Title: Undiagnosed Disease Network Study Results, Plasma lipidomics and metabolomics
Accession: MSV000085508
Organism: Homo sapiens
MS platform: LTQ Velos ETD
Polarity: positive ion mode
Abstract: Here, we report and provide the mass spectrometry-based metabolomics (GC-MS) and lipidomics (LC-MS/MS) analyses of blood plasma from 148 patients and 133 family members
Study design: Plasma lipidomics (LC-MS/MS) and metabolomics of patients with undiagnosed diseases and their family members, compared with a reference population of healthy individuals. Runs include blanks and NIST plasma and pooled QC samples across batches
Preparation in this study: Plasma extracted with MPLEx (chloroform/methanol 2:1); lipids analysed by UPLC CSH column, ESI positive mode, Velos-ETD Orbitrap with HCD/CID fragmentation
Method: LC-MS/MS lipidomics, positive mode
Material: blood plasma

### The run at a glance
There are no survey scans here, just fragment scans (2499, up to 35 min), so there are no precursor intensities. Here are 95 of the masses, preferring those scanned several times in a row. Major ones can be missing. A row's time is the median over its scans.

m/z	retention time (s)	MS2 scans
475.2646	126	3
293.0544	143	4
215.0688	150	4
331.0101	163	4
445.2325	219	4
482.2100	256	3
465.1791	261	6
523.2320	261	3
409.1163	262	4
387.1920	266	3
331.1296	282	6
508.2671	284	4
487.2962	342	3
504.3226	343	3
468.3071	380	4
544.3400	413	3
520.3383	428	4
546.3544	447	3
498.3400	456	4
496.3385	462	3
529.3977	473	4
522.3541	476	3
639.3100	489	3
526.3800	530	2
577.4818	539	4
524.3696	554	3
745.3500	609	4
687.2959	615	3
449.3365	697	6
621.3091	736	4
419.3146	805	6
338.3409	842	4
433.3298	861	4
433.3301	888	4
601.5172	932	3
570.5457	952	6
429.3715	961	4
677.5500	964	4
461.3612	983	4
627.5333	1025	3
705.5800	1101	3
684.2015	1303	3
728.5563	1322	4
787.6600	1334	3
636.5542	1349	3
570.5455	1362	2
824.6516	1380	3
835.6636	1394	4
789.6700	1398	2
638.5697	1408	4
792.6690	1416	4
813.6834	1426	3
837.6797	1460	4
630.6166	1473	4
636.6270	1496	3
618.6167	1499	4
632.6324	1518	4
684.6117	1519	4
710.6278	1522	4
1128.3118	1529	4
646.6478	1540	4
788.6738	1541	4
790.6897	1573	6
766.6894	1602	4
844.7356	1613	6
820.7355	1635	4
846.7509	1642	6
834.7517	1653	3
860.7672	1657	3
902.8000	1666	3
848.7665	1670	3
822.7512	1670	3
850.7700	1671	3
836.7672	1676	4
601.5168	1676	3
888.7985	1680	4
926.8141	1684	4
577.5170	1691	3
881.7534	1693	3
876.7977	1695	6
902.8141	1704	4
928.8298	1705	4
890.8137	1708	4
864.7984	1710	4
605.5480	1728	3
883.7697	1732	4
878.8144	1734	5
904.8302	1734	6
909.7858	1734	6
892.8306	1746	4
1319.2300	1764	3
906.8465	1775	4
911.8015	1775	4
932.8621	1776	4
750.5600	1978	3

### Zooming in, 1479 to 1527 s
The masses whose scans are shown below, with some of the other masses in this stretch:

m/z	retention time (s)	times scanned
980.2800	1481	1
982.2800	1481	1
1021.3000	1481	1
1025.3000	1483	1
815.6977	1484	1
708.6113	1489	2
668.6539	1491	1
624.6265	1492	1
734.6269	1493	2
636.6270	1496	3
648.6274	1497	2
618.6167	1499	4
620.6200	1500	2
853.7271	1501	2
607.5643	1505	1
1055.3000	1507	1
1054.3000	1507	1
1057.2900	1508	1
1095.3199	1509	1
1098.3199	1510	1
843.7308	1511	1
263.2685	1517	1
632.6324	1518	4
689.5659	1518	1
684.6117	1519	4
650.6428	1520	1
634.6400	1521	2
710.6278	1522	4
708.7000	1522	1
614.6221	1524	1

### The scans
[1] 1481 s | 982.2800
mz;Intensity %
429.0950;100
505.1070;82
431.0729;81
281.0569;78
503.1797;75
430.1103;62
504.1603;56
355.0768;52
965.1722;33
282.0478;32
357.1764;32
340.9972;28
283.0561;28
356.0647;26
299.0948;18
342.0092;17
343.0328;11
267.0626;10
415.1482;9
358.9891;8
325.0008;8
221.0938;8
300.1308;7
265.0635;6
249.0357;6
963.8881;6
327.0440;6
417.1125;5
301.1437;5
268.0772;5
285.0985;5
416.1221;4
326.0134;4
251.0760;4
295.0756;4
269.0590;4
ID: Best ion formula, uncertain: C43H52NO25+. This scan alone may not settle the call.
Annotated peaks:
504.1603 C35H22NO3+
503.1797 C40H23+
430.1103 C18H22O12+•
429.0950 C25H17O7+
417.1125 C28H17O4+
415.1482 C33H19+
358.9891 C12H7O13+
357.1764 C14H29O10+
356.0647 C7H18NO15+
343.0328 C16H9NO8+•
342.0092 C12H8NO11+
340.9972 C9H9O14+
326.0134 C12H8NO10+
301.1437 C18H21O4+
299.0948 C20H13NO2+•

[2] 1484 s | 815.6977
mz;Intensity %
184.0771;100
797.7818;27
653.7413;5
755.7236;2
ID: The ion is C47H96N2O6P+.

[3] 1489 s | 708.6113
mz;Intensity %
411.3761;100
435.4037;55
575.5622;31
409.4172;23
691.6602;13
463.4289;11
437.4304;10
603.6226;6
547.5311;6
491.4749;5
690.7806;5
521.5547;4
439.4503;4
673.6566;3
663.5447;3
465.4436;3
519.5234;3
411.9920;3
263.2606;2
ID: The ion is C43H82NO6+. This scan alone may not settle the call. Much of the strong signal is not assigned to this ion.

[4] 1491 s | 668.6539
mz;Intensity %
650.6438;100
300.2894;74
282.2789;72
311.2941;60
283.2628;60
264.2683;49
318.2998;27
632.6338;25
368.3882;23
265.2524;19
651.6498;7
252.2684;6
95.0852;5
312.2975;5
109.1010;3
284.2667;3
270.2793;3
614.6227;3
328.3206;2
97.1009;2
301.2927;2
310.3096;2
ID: Probably Cer 42:0;O3, C42H85NO4, as [M+H]+.
Annotated peaks:
650.6438 C42H84NO3+ (loss of H2O)
632.6338 C42H82NO2+ (loss of 2 H2O)
368.3882 C24H50NO+
318.2998 C18H40NO3+
311.2941 C20H39O2+
300.2894 C18H38NO2+
283.2628 C18H35O2+
282.2789 C18H36NO+
265.2524 C18H33O+
264.2683 C18H34N+
252.2684 C17H34N+
95.0852 C7H11+

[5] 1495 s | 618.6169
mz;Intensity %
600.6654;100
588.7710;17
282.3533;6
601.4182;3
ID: Likely inorganic or metal-containing ion. This scan alone may not settle the call.

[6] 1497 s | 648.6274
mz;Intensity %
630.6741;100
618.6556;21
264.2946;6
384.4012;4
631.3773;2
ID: The ion is C42H82NO3+. This scan alone may not settle the call. Much of the strong signal is not assigned to this ion.

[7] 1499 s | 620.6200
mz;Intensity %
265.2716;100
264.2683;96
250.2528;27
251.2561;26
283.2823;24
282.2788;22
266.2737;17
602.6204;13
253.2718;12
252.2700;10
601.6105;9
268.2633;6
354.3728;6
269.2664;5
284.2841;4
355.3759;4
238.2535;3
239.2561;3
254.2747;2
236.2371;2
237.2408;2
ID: Best ion formula, uncertain: C41H80NO2+. The selected precursor is its M+2 isotope peak.

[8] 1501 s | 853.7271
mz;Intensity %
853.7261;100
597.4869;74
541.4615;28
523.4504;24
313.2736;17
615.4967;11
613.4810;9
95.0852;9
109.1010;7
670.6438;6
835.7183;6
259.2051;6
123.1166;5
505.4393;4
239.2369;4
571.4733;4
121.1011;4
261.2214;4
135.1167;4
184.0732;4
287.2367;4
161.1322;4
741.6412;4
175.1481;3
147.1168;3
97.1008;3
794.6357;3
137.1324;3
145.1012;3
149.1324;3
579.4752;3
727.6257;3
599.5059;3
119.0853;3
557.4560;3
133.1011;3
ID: Best ion formula, uncertain: C55H97O6+.
Annotated peaks:
853.7261 C55H97O6+ (precursor)
835.7183 C55H95O5+ (loss of H2O)
741.6412 C48H85O5+
615.4967 C39H67O5+
613.4810 C39H65O5+
597.4869 C39H65O4+
571.4733 C37H63O4+
541.4615 C36H61O3+
523.4504 C36H59O2+
505.4393 C36H57O+
313.2736 C19H37O3+
287.2367 C20H31O+
261.2214 C18H29O+
259.2051 C18H27O+
239.2369 C16H31O+
175.1481 C13H19+
161.1322 C12H17+
147.1168 C11H15+
145.1012 C11H13+
137.1324 C10H17+
135.1167 C10H15+
123.1166 C9H15+
121.1011 C9H13+
109.1010 C8H13+
97.1008 C7H13+
95.0852 C7H11+

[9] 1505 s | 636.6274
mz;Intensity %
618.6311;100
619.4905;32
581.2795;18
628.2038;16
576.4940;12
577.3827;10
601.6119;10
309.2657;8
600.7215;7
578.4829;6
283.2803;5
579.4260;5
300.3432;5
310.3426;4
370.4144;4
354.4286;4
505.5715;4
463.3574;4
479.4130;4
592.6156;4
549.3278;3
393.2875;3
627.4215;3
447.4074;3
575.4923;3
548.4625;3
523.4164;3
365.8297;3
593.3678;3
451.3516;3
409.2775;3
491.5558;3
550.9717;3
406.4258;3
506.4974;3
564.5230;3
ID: The ion is C41H82NO3+. This scan alone may not settle the call.

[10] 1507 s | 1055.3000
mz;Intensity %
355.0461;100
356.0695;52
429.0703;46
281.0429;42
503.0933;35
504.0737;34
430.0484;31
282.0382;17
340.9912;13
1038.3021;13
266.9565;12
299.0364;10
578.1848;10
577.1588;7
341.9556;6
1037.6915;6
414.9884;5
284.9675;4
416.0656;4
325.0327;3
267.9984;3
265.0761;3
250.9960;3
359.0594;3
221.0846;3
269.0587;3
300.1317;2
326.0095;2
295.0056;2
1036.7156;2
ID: Likely siloxane background ion. This scan alone may not settle the call.

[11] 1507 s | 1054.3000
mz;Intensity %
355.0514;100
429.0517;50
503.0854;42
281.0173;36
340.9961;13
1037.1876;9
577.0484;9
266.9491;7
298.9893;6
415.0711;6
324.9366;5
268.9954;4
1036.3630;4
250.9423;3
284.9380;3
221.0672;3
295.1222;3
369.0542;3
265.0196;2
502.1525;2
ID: Likely siloxane background ion. This scan alone may not settle the call.

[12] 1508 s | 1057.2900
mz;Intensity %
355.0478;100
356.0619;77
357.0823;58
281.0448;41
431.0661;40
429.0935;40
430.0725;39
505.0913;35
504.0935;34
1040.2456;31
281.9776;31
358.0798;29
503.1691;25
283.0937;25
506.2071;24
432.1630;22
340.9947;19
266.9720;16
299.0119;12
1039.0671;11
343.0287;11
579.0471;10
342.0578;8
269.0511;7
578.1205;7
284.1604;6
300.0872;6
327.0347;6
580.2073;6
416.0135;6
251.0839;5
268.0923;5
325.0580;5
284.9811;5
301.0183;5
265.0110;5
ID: Likely siloxane background ion. This scan alone may not settle the call.

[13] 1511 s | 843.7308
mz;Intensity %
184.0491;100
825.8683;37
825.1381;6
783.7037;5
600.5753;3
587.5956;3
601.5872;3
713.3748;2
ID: Probably SM 44:1;O2, C49H99N2O6P, as [M+H]+. This scan alone may not settle the call.

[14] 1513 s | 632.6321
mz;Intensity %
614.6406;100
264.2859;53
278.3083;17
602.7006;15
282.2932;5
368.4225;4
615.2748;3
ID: Best ion formula, uncertain: C42H82NO2+. This scan alone may not settle the call. Much of the strong signal is not assigned to this ion.

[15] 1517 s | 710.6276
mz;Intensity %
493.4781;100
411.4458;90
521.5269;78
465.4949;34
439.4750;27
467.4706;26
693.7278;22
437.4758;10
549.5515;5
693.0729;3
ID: The ion is C43H84NO6+. This scan alone may not settle the call.

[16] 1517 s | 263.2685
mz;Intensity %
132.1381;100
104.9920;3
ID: Best ion formula, uncertain: C14H35N2O2+.
Annotated peaks:
132.1381 C7H18NO+

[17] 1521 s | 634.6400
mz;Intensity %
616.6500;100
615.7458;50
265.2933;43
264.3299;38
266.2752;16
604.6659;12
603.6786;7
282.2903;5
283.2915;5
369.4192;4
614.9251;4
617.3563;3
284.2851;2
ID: Likely inorganic or metal-containing ion.

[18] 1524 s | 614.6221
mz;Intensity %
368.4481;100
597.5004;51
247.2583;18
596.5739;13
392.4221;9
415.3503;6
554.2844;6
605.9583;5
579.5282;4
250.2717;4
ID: Best ion formula, uncertain: C42H80NO+. This scan alone may not settle the call.

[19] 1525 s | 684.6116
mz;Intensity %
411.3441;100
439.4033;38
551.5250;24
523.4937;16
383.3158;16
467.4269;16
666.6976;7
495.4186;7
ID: Best ion formula, uncertain: C41H82NO6+.

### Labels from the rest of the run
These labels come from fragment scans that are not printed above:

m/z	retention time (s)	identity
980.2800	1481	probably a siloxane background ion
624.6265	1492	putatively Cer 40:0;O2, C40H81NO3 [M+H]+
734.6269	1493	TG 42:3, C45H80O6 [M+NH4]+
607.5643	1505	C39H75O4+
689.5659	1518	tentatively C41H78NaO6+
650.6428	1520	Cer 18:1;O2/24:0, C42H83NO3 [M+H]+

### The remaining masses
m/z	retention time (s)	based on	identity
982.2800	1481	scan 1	tentatively C43H52NO25+
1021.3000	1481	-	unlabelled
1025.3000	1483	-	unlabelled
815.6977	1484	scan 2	probably C47H96N2O6P+
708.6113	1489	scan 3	probably C43H82NO6+ (the spectrum may be mixed)
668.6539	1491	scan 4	likely Cer 42:0;O3, C42H85NO4 [M+H]+
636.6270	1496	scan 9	probably C41H82NO3+
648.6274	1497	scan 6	probably C42H82NO3+ (the spectrum may be mixed)
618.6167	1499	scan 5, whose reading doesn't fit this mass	unlabelled
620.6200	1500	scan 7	perhaps an isotope peak of C41H80NO2+
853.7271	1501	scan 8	tentatively C55H97O6+
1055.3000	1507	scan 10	probably a siloxane background ion
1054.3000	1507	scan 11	probably a siloxane background ion
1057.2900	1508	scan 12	probably a siloxane background ion
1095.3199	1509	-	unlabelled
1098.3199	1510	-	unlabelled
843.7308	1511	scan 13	likely SM 44:1;O2, C49H99N2O6P [M+H]+
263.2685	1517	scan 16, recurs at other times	tentatively C14H35N2O2+ (perhaps background, or a peak's tail)
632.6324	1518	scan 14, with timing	probably [M+H-H2O]+ of the molecule that gives 650.6428 (Cer 18:1;O2/24:0)
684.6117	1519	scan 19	tentatively C41H82NO6+
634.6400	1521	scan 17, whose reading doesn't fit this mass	unlabelled
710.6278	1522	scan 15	probably C43H84NO6+
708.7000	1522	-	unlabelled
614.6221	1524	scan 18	tentatively C42H80NO+

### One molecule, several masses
- At 1520 s, 2 masses probably come from one molecule, Cer 18:1;O2/24:0 (C42H83NO3): 650.6428 [M+H]+ and 632.6324 [M+H-H2O]+.